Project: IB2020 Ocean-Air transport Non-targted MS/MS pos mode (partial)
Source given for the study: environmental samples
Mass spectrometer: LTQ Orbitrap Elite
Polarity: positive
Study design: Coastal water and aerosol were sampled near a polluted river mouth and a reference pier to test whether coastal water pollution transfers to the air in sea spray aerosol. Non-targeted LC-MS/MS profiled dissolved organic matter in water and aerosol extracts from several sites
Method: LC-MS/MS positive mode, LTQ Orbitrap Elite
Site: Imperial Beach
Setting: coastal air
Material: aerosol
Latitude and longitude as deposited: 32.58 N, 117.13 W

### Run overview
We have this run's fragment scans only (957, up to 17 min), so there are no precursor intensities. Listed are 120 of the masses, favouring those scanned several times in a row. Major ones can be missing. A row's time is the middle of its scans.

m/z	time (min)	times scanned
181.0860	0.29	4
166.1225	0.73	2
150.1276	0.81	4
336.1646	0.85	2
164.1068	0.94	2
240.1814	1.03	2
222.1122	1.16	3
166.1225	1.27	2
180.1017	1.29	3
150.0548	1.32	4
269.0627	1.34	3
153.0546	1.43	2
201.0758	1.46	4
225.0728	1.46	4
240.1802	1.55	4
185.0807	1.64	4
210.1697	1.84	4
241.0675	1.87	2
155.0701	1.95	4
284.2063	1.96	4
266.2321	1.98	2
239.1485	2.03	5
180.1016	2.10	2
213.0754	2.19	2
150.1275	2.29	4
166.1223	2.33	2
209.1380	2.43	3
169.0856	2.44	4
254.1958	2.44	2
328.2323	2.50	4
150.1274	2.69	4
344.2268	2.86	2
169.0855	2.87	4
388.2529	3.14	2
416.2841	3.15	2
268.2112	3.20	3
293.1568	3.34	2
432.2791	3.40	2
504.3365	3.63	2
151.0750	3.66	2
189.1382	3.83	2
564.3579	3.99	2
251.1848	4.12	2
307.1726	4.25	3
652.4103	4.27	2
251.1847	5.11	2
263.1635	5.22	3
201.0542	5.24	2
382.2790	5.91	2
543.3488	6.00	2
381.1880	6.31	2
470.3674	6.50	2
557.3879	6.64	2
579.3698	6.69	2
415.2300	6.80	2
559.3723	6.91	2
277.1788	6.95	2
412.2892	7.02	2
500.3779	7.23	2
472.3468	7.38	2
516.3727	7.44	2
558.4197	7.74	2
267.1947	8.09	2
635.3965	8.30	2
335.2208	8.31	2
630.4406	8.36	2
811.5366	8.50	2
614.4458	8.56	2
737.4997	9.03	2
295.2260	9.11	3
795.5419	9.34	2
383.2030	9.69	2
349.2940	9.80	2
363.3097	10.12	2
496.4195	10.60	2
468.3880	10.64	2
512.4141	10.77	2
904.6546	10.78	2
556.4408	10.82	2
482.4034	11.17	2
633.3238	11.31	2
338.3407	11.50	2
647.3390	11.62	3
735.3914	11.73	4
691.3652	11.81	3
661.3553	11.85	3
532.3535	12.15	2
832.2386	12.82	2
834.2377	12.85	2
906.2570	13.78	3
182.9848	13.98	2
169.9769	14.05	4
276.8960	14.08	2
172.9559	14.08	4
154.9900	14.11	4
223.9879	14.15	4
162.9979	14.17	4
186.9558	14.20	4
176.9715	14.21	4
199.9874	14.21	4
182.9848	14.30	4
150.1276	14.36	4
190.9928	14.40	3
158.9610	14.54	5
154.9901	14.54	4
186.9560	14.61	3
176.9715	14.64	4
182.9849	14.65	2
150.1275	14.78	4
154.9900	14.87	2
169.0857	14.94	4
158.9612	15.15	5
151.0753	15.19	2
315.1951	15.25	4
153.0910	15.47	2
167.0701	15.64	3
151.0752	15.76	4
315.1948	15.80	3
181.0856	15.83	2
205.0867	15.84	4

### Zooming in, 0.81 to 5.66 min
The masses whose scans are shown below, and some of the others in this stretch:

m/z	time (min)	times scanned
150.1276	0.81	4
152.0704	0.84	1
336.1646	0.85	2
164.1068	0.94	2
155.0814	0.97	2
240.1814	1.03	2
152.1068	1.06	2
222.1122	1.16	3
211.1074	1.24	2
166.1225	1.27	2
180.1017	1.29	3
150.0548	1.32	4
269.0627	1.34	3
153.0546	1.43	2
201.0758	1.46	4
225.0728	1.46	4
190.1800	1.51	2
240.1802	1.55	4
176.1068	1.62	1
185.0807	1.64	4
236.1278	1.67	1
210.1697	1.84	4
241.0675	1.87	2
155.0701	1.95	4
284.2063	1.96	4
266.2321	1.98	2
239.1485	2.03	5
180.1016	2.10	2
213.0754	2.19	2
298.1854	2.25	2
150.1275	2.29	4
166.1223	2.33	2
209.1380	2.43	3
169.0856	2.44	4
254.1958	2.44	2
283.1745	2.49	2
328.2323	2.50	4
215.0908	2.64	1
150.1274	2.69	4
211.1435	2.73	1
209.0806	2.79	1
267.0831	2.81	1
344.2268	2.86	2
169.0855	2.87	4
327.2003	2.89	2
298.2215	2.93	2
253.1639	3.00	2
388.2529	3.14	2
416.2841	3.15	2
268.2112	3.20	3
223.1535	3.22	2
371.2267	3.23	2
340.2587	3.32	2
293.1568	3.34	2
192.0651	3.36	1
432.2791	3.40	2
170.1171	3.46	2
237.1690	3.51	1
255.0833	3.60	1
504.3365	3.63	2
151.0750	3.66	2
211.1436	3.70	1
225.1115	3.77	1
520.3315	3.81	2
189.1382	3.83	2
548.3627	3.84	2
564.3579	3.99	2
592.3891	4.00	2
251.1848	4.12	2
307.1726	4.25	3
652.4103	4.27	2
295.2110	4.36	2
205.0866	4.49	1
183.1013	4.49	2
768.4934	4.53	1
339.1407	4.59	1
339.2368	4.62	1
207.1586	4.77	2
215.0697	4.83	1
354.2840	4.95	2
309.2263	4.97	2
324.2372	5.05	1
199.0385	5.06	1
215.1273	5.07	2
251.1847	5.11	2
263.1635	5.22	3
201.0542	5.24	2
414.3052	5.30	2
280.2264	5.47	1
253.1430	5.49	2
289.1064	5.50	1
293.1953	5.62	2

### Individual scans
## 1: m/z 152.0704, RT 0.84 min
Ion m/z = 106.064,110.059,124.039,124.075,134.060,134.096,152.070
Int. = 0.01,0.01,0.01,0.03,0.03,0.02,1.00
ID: Ion formula C8H10NO2+; adduct and structure open.
Candidates for C8H9NO2 [M+H]+, with the chance of each: Acetaminophen, CC(=O)Nc1ccc(O)cc1 37%; other 63%
Peaks: 106.064 C7H8N+ (loss of CH2O2); 110.059 C6H8NO+ (loss of C2H2O); 124.039 C6H6NO2+ (loss of C2H4); 124.075 C7H10NO+ (loss of CO); 134.060 C8H8NO+ (loss of H2O); 152.070 C8H10NO2+ precursor

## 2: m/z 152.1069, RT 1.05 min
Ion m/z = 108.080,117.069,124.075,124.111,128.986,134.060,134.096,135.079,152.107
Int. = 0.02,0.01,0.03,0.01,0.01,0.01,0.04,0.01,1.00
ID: Ion formula C9H14NO+; adduct and structure open.
Candidates for C9H15NO2 [M+H-H2O]+, with the chance of each: 2-(2,3,5,6,7,8-hexahydro-1H-pyrrolizin-1-yl)acetic acid, O=C(O)CC1CCN2CCCC12 16%; other 84%
Peaks: 108.080 C7H10N+ (loss of C2H4O); 117.069 C9H9+ (loss of H2O + NH3); 124.075 C7H10NO+ (loss of C2H4); 124.111 C8H14N+ (loss of CO); 134.096 C9H12N+ (loss of H2O); 135.079 C9H11O+ (loss of NH3); 152.107 C9H14NO+ precursor

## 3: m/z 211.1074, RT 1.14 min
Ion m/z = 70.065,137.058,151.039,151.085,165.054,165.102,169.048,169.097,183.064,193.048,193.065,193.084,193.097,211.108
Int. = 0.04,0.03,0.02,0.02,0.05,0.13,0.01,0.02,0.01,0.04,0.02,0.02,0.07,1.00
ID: Ion formula C10H15N2O3+; adduct and structure open. Class: Carboxylic acids and derivatives.
Candidates for C10H14N2O3 [M+H]+, with the chance of each: Cyclic-Pro-hyp, O=C1C2CC(O)CN2C(=O)C2CCCN12 7%; Pelopurin A, O=C1C2CCCN2C(=O)C2(O)CCCN12 6%; other 87%
Peaks: 70.065 C4H8N+; 151.039 C8H7O3+ (loss of C2H8N2); 151.085 C8H11N2O+ (loss of C2H4O2); 165.054 C9H9O3+ (loss of CH6N2); 165.102 C9H13N2O+ (loss of CH2O2); 169.097 C8H13N2O2+ (loss of C2H2O); 193.097 C10H13N2O2+ (loss of H2O); 211.108 C10H15N2O3+ precursor

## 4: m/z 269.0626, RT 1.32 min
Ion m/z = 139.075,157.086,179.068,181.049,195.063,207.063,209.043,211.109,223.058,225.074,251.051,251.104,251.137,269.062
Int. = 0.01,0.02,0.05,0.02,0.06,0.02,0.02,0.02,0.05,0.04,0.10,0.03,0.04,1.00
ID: Likely formula C10H14O7 ([M+Na]+, ion C10H14NaO7+).
Peaks: 139.075 C8H11O2+; 157.086 C8H13O3+; 179.068 C8H12NaO3+ (loss of C2H2O4); 181.049 C9H9O4+; 209.043 C10H9O5+; 223.058 C9H12NaO5+ (loss of CH2O2); 251.051 C10H12NaO6+ (loss of H2O); 269.062 C10H14NaO7+ precursor

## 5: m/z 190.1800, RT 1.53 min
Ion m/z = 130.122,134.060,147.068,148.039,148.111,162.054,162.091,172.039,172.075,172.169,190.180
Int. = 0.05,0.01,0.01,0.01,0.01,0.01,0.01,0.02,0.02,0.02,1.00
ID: Tentative composition C10H24NO2+.

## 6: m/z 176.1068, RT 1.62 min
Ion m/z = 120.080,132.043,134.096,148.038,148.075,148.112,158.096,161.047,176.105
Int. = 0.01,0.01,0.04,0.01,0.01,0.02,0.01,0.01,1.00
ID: Ion formula C11H14NO+; adduct and structure open.
Peaks: 120.080 C8H10N+ (loss of C3H4O); 132.043 C8H6NO+ (loss of C3H8); 134.096 C9H12N+ (loss of C2H2O); 148.075 C9H10NO+ (loss of C2H4); 148.112 C10H14N+ (loss of CO); 158.096 C11H12N+ (loss of H2O); 176.105 C11H14NO+ precursor

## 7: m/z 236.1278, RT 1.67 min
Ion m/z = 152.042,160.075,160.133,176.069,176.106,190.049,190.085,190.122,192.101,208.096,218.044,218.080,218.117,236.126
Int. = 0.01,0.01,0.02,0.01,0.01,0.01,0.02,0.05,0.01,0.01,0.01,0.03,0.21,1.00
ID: Ion formula C13H18NO3+; adduct and structure open.
Peaks: 176.106 C11H14NO+ (loss of C2H4O2); 190.085 C11H12NO2+ (loss of C2H6O); 190.122 C12H16NO+ (loss of CH2O2); 192.101 C11H14NO2+ (loss of C2H4O); 208.096 C11H14NO3+ (loss of C2H4); 218.117 C13H16NO2+ (loss of H2O); 236.126 C13H18NO3+ precursor

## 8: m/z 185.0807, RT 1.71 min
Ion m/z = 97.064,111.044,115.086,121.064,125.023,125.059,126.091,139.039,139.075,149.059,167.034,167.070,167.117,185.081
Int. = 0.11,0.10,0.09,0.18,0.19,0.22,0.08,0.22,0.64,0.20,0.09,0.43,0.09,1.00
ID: Likely formula C9H12O4 ([M+H]+, ion C9H13O4+).
Peaks: 97.064 C6H9O+ (loss of C3H4O3); 111.044 C6H7O2+ (loss of C3H6O2); 121.064 C8H9O+ (loss of CH2O2 + H2O); 125.023 C6H5O3+ (loss of C3H8O); 125.059 C7H9O2+ (loss of C2H4O2); 139.039 C7H7O3+ (loss of C2H6O); 139.075 C8H11O2+ (loss of CH2O2); 149.059 C9H9O2+ (loss of 2 H2O); 167.070 C9H11O3+ (loss of H2O); 185.081 C9H13O4+ precursor

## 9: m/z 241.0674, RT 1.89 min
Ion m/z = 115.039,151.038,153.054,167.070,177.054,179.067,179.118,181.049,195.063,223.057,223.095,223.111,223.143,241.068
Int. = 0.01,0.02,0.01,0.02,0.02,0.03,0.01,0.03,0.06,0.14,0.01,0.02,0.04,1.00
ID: Likely formula C9H14O6 ([M+Na]+, ion C9H14NaO6+).
Peaks: 115.039 C5H7O3+; 151.038 C8H7O3+; 153.054 C8H9O3+; 167.070 C9H11O3+; 179.067 C8H12NaO3+ (loss of CH2O3); 181.049 C9H9O4+; 223.057 C9H12NaO5+ (loss of H2O); 241.068 C9H14NaO6+ precursor

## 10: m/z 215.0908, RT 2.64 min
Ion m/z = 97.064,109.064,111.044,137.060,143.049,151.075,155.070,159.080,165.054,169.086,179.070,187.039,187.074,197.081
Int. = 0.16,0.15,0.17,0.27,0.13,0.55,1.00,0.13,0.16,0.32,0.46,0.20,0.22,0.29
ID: Likely formula C10H14O5 ([M+H]+, ion C10H15O5+).
Peaks: 97.064 C6H9O+; 109.064 C7H9O+; 111.044 C6H7O2+; 137.060 C8H9O2+ (loss of C2H6O3); 143.049 C10H7O+; 151.075 C9H11O2+ (loss of CH2O2 + H2O); 155.070 C8H11O3+ (loss of C2H4O2); 165.054 C9H9O3+; 169.086 C9H13O3+ (loss of CH2O2); 179.070 C10H11O3+ (loss of 2 H2O)

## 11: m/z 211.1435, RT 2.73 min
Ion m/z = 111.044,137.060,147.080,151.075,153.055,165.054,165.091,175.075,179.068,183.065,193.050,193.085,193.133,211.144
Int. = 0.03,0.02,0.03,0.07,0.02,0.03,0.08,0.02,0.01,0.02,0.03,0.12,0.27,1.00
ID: Ion formula C11H19N2O2+; adduct and structure open.
Peaks: 111.044 C6H7O2+; 137.060 C8H9O2+ (loss of C3H10N2); 147.080 C10H11O+; 151.075 C9H11O2+ (loss of C2H8N2); 165.091 C10H13O2+ (loss of CH6N2); 193.133 C11H17N2O+ (loss of H2O); 211.144 C11H19N2O2+ precursor

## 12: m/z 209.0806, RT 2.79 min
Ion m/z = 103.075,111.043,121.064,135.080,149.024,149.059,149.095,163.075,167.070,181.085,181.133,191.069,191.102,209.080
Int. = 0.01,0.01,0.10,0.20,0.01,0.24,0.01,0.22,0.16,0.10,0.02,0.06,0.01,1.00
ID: Ion formula C11H13O4+; adduct and structure open.
Peaks: 111.043 C6H7O2+ (loss of C5H6O2); 121.064 C8H9O+ (loss of C3H4O3); 135.080 C9H11O+ (loss of C2H2O3); 149.024 C8H5O3+ (loss of C3H8O); 149.059 C9H9O2+ (loss of C2H4O2); 163.075 C10H11O2+ (loss of CH2O2); 167.070 C9H11O3+ (loss of C2H2O); 181.085 C10H13O3+ (loss of CO); 191.069 C11H11O3+ (loss of H2O); 209.080 C11H13O4+ precursor

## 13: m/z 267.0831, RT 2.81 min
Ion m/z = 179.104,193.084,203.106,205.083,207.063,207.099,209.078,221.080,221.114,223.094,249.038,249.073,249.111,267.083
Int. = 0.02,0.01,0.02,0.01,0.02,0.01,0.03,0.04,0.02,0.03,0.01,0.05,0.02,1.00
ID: Likely formula C11H16O6 ([M+Na]+, ion C11H16NaO6+).
Peaks: 179.104 C9H16NaO2+ (loss of C2O4); 193.084 C11H13O3+; 205.083 C10H14NaO3+ (loss of CH2O3); 207.063 C9H12NaO4+ (loss of C2H4O2); 209.078 C9H14NaO4+ (loss of C2H2O2); 223.094 C10H16NaO4+ (loss of CO2); 249.073 C11H14NaO5+ (loss of H2O); 267.083 C11H16NaO6+ precursor

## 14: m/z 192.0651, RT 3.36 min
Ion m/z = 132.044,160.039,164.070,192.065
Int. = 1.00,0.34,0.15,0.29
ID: Likely formula C10H9NO3 ([M+H]+, ion C10H10NO3+).
Peaks: 132.044 C8H6NO+ (loss of C2H4O2); 160.039 C9H6NO2+ (loss of CH4O); 164.070 C9H10NO2+ (loss of CO); 192.065 C10H10NO3+ precursor

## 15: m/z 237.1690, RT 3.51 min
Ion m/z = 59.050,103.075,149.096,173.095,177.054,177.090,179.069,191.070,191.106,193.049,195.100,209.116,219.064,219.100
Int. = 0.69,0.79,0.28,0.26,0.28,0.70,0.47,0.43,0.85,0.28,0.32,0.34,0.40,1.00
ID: Likely formula C11H24O5 ([M+H]+, ion C11H25O5+).

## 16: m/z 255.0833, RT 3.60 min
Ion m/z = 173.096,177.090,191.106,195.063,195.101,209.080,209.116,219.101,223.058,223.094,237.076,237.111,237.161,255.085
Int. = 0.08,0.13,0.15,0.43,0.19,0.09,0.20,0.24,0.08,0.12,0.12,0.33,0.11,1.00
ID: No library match. No formula scored well. Mass differences fit CH4O to 223.058, C2H4O2 to 195.063.

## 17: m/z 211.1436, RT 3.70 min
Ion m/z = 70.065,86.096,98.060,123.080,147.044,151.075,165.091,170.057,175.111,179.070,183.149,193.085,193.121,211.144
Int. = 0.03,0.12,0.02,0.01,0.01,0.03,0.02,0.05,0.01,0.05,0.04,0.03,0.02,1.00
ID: Ion formula C11H19N2O2+; adduct and structure open. Class: Carboxylic acids and derivatives.
Peaks: 70.065 C4H8N+; 86.096 C5H12N+; 98.060 C5H8NO+; 123.080 C8H11O+ (loss of C3H8N2O); 151.075 C9H11O2+ (loss of C2H8N2); 165.091 C10H13O2+ (loss of CH6N2); 183.149 C10H19N2O+ (loss of CO); 211.144 C11H19N2O2+ precursor

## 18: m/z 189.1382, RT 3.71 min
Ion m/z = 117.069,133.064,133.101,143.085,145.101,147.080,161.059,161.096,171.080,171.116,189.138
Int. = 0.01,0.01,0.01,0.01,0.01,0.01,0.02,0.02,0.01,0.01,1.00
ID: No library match. No formula scored well. Small ions: 145.101 C11H13+, 143.085 C11H11+, 133.101 C10H13+, 117.069 C9H9+.

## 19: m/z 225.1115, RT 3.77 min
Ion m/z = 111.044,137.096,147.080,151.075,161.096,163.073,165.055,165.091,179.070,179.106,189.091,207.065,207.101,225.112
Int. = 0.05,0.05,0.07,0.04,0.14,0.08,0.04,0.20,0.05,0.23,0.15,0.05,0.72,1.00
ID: Likely formula C12H16O4 ([M+H]+, ion C12H17O4+).
Peaks: 111.044 C6H7O2+; 137.096 C9H13O+ (loss of C3H4O3); 147.080 C10H11O+ (loss of C2H6O3); 151.075 C9H11O2+ (loss of C3H6O2); 161.096 C11H13O+ (loss of CH2O2 + H2O); 165.055 C9H9O3+ (loss of C3H8O); 165.091 C10H13O2+ (loss of C2H4O2); 179.070 C10H11O3+ (loss of C2H6O); 179.106 C11H15O2+ (loss of CH2O2); 189.091 C12H13O2+ (loss of 2 H2O); 207.101 C12H15O3+ (loss of H2O); 225.112 C12H17O4+ precursor

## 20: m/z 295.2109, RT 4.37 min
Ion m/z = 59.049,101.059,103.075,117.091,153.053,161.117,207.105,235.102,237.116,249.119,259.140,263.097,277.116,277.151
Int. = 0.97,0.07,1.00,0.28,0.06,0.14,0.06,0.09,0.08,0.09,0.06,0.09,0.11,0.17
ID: Likely formula C14H30O6 ([M+H]+, ion C14H31O6+). Class: Organooxygen compounds.
Candidates for C14H30O6 [M+H]+, with the chance of each: CC(O)COC(C)COC(C)COC(C)COCCO (in silico) 11%; other 89%
Peaks: 59.049 C3H7O+; 101.059 C5H9O2+; 103.075 C5H11O2+; 117.091 C6H13O2+; 161.117 C8H17O3+

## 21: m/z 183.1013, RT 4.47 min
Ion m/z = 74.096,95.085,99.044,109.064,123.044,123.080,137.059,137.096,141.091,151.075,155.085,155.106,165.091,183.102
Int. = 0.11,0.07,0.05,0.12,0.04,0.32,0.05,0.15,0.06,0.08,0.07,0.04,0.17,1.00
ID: Likely formula C10H14O3 ([M+H]+, ion C10H15O3+).
Peaks: 95.085 C7H11+ (loss of C3H4O3); 99.044 C5H7O2+ (loss of C5H8O); 109.064 C7H9O+ (loss of C3H6O2); 123.044 C7H7O2+ (loss of C3H8O); 123.080 C8H11O+ (loss of C2H4O2); 137.059 C8H9O2+ (loss of C2H6O); 137.096 C9H13O+ (loss of CH2O2); 141.091 C8H13O2+ (loss of C2H2O); 151.075 C9H11O2+ (loss of CH4O); 155.106 C9H15O2+ (loss of CO); 165.091 C10H13O2+ (loss of H2O); 183.102 C10H15O3+ precursor

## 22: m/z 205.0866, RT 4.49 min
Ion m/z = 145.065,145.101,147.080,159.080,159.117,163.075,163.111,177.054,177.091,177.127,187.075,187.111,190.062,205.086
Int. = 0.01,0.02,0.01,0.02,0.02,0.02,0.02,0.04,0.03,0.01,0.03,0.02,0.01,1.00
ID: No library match. No formula scored well. Mass differences fit H2O to 187.075, CO to 177.091, C2H4 to 177.054, CH2O2 to 159.080. Small ions: 145.101 C11H13+.

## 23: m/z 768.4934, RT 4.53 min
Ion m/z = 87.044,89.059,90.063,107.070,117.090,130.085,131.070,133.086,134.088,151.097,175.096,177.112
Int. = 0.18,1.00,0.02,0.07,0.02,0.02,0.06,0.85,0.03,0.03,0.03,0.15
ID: Likely formula C34H70O17 ([M+NH4]+, ion C34H74NO17+). Class: Organooxygen compounds.
Candidates for C34H70O17 [M+NH4]+, with the chance of each: CCC(CO)(COCCOCCOCCOCCOCCOCCOCCO)COCCOCCOCCOCCOCCOCCOCCO (in silico) 7%; CCC(COCCOCCOCCOCCO)(COCCOCCOCCOCCOCCO)COCCOCCOCCOCCOCCO (in silico) 4%; other 89%
Peaks: 87.044 C4H7O2+; 89.059 C4H9O2+; 107.070 C4H11O3+; 131.070 C6H11O3+; 133.086 C6H13O3+; 177.112 C8H17O4+

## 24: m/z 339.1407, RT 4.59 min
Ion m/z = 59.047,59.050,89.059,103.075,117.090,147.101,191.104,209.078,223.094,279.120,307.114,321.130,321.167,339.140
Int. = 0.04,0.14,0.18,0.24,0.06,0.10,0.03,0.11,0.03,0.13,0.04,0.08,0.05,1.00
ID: Likely formula C15H24O7 ([M+Na]+, ion C15H24NaO7+).
Peaks: 59.050 C3H7O+; 89.059 C4H9O2+; 103.075 C5H11O2+; 117.090 C6H13O2+; 147.101 C7H15O3+; 191.104 C10H16NaO2+; 209.078 C9H14NaO4+; 223.094 C10H16NaO4+; 279.120 C13H20NaO5+ (loss of C2H4O2); 307.114 C14H20NaO6+ (loss of CH4O); 321.130 C15H22NaO6+ (loss of H2O); 339.140 C15H24NaO7+ precursor

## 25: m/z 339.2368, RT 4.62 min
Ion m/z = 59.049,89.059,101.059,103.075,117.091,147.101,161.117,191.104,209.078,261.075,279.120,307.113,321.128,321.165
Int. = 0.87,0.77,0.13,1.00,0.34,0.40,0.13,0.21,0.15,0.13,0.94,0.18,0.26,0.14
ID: Likely formula C16H34O7 ([M+H]+, ion C16H35O7+). Class: Organooxygen compounds.
Peaks: 59.049 C3H7O+; 89.059 C4H9O2+; 101.059 C5H9O2+; 103.075 C5H11O2+; 117.091 C6H13O2+; 147.101 C7H15O3+; 161.117 C8H17O3+

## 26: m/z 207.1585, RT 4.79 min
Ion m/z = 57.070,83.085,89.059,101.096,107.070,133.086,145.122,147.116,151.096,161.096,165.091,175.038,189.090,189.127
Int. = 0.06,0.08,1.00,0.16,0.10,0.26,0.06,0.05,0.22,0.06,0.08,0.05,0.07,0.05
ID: Triethylene glycol monobutyl ether, CCCCOCCOCCOCCO; C10H22O4, [M+H]+. No standard was run. Class: Organooxygen compounds.
Candidates for C10H22O4 [M+H]+, with the chance of each: Triethylene glycol monobutyl ether, CCCCOCCOCCOCCO 93%; other 7%
Peaks: 57.070 C4H9+ (*CCCC); 83.085 C6H11+; 89.059 C4H9O2+ (*CCOCCO); 101.096 C6H13O+ (*CCOCCCC); 107.070 C4H11O3+ (*OCCOCCO); 133.086 C6H13O3+ (*CCOCCOCCO); 145.122 C8H17O2+ (*CCOCCOCCCC); 151.096 C6H15O4+ (*OCCOCCOCCO)

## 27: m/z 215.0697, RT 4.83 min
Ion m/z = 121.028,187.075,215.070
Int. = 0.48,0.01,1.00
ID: Ion formula C13H11O3+; adduct and structure open.
Peaks: 121.028 C7H5O2+ (loss of C6H6O); 215.070 C13H11O3+ precursor

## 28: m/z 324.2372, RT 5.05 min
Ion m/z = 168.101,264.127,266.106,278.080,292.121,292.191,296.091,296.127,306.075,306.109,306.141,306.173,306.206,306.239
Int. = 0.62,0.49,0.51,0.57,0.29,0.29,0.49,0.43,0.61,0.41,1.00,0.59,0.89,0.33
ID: Tentative composition C15H34NO6+. This spectrum alone may not be enough to confirm it.

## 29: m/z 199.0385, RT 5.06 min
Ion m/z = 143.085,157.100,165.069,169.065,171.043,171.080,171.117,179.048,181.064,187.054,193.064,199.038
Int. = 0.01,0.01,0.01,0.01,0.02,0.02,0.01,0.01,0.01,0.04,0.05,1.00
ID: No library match. No formula scored well. Mass differences fit CO to 171.043.

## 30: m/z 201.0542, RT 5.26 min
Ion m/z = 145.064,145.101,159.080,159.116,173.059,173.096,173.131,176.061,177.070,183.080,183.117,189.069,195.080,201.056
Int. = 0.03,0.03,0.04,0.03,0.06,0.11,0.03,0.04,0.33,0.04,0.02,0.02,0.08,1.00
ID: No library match. No formula scored well. Mass differences fit CO to 173.059.

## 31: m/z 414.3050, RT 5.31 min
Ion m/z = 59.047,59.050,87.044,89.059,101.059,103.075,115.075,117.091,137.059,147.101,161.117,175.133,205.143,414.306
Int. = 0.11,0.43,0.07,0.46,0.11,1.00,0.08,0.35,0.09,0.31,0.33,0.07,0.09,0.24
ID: Likely formula C19H40O8 ([M+NH4]+, ion C19H44NO8+). Class: Organooxygen compounds.
Peaks: 59.050 C3H7O+; 87.044 C4H7O2+; 89.059 C4H9O2+; 101.059 C5H9O2+; 103.075 C5H11O2+; 115.075 C6H11O2+; 117.091 C6H13O2+; 137.059 C8H9O2+; 147.101 C7H15O3+; 161.117 C8H17O3+; 175.133 C9H19O3+; 205.143 C10H21O4+; 414.306 C19H44NO8+ precursor

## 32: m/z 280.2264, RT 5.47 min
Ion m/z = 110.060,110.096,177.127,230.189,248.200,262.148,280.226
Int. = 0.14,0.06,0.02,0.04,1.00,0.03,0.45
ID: Likely formula C17H29NO2 ([M+H]+, ion C17H30NO2+).
Peaks: 110.060 C6H8NO+; 110.096 C7H12N+; 230.189 C16H24N+; 248.200 C16H26NO+ (loss of CH4O); 280.226 C17H30NO2+ precursor

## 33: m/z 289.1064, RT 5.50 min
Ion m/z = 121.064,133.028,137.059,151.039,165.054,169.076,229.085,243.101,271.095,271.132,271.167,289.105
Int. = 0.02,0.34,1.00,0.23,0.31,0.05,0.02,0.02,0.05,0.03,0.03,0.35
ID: Likely formula C16H16O5 ([M+H]+, ion C16H17O5+). Class: Stilbenes.
Candidates for C16H16O5 [M+H]+, with the chance of each: 1,2-bis(4-hydroxy-3-methoxyphenyl)ethanone, COc1cc(CC(=O)c2ccc(O)c(OC)c2)ccc1O 23%; COc1ccc(C(=O)Cc2ccc(O)c(OC)c2)c(O)c1 3%; other 74%
Peaks: 133.028 C8H5O2+; 137.059 C8H9O2+; 151.039 C8H7O3+; 165.054 C9H9O3+; 271.095 C16H15O4+ (loss of H2O); 289.105 C16H17O5+ precursor

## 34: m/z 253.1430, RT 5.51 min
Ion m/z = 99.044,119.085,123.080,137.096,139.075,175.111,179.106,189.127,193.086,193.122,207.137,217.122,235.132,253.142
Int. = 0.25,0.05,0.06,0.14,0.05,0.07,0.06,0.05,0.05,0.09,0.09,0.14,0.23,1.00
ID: Ion formula C14H21O4+; adduct and structure open.
Peaks: 99.044 C5H7O2+; 119.085 C9H11+; 123.080 C8H11O+; 137.096 C9H13O+; 139.075 C8H11O2+; 175.111 C12H15O+ (loss of C2H6O3); 179.106 C11H15O2+ (loss of C3H6O2); 189.127 C13H17O+ (loss of CH2O2 + H2O); 193.086 C11H13O3+ (loss of C3H8O); 193.122 C12H17O2+ (loss of C2H4O2); 207.137 C13H19O2+ (loss of CH2O2); 217.122 C14H17O2+ (loss of 2 H2O); 235.132 C14H19O3+ (loss of H2O); 253.142 C14H21O4+ precursor

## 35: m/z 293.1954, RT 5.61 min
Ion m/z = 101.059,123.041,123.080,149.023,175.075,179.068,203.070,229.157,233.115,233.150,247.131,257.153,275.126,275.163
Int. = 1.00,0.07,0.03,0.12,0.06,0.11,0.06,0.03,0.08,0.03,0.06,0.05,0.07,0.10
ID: Ion formula C14H29O6+; adduct and structure open.
Peaks: 101.059 C5H9O2+

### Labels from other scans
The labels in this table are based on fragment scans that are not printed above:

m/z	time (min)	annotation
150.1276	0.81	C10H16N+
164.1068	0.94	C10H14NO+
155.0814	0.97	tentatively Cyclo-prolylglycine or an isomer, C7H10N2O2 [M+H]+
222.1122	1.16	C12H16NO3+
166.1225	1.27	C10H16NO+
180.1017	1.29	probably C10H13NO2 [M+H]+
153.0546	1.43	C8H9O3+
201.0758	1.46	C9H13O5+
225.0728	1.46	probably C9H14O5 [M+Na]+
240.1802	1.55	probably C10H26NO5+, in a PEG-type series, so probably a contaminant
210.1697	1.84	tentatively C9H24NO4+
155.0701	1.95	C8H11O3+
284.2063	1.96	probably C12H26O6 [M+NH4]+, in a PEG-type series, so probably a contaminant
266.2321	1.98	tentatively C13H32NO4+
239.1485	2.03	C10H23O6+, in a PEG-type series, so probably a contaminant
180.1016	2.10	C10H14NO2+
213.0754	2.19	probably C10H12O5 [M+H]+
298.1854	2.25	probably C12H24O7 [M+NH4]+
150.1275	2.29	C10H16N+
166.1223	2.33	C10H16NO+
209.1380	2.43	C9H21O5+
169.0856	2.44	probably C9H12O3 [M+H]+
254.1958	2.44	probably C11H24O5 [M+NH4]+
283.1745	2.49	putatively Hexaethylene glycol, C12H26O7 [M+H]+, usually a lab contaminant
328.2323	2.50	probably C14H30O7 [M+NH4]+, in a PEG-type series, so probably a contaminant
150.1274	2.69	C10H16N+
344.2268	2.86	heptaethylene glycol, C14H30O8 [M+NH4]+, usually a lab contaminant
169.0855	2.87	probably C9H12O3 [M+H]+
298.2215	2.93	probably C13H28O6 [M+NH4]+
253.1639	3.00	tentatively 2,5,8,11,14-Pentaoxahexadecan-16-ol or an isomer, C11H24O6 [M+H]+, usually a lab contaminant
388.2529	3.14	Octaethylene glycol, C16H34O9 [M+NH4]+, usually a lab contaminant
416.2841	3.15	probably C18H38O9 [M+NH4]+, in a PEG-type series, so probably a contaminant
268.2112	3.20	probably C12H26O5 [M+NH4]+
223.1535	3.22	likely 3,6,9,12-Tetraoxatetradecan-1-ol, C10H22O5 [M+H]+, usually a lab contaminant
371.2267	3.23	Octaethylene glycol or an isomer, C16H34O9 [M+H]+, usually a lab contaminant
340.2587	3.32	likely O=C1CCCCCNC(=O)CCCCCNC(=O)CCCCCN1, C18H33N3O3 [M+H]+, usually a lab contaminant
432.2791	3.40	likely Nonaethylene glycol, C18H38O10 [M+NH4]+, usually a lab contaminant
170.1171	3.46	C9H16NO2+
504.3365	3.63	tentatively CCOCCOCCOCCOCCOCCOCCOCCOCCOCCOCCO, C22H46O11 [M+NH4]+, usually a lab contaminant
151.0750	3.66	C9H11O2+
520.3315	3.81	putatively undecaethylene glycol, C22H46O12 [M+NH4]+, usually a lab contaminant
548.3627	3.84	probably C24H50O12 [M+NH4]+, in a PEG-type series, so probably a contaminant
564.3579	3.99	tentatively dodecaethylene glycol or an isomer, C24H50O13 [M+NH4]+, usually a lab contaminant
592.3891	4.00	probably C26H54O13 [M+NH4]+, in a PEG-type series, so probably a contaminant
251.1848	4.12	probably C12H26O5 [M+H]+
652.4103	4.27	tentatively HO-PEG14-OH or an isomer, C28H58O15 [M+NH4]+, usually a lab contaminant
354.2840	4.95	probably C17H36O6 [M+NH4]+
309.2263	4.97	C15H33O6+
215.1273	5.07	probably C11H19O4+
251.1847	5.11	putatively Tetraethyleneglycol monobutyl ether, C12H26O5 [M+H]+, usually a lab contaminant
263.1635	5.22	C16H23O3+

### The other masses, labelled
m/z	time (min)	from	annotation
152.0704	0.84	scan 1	C8H10NO2+
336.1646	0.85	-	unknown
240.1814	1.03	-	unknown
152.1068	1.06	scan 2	C9H14NO+
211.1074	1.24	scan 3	C10H15N2O3+
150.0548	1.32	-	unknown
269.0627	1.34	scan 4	probably C10H14O7 [M+Na]+
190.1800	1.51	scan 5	tentatively C10H24NO2+
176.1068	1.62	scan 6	C11H14NO+
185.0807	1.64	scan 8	probably C9H12O4 [M+H]+
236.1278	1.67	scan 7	C13H18NO3+
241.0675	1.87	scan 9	probably C9H14O6 [M+Na]+
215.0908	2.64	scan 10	probably C10H14O5 [M+H]+
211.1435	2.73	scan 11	C11H19N2O2+
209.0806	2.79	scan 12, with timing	probably [M+H-2H2O]+ of the molecule that gives 267.0831 (C11H16O6)
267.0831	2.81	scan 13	probably C11H16O6 [M+Na]+
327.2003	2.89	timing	probably [M+H]+ of the molecule that gives 344.2268 (heptaethylene glycol), usually a lab contaminant
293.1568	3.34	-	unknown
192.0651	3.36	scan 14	probably C10H9NO3 [M+H]+
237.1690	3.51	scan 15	probably C11H24O5 [M+H]+
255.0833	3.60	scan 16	unknown
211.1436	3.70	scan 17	C11H19N2O2+
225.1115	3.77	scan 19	probably C12H16O4 [M+H]+
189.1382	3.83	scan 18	unknown
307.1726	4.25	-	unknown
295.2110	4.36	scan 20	probably C14H30O6 [M+H]+
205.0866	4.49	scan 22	unknown
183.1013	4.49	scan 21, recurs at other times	probably C10H14O3 [M+H]+ (perhaps background, or a peak's tail)
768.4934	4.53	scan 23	probably C34H70O17 [M+NH4]+
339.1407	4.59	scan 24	probably C15H24O7 [M+Na]+
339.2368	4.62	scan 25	probably C16H34O7 [M+H]+
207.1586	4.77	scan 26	Triethylene glycol monobutyl ether, C10H22O4 [M+H]+, usually a lab contaminant
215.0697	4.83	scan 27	C13H11O3+
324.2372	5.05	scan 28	tentatively C15H34NO6+
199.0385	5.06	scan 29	unknown
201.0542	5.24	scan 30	unknown
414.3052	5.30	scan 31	probably C19H40O8 [M+NH4]+
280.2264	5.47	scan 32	probably C17H29NO2 [M+H]+
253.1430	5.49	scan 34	C14H21O4+
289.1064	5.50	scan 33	probably C16H16O5 [M+H]+
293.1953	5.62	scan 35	C14H29O6+

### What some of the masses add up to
- At 2.81 min, 2 masses probably come from one molecule, C11H16O6: 267.0831 [M+Na]+ and 209.0806 [M+H-2H2O]+.
- At 2.86 min, 2 masses probably come from one molecule, heptaethylene glycol (C14H30O8), usually a lab contaminant: 344.2268 [M+NH4]+ and 327.2003 [M+H]+.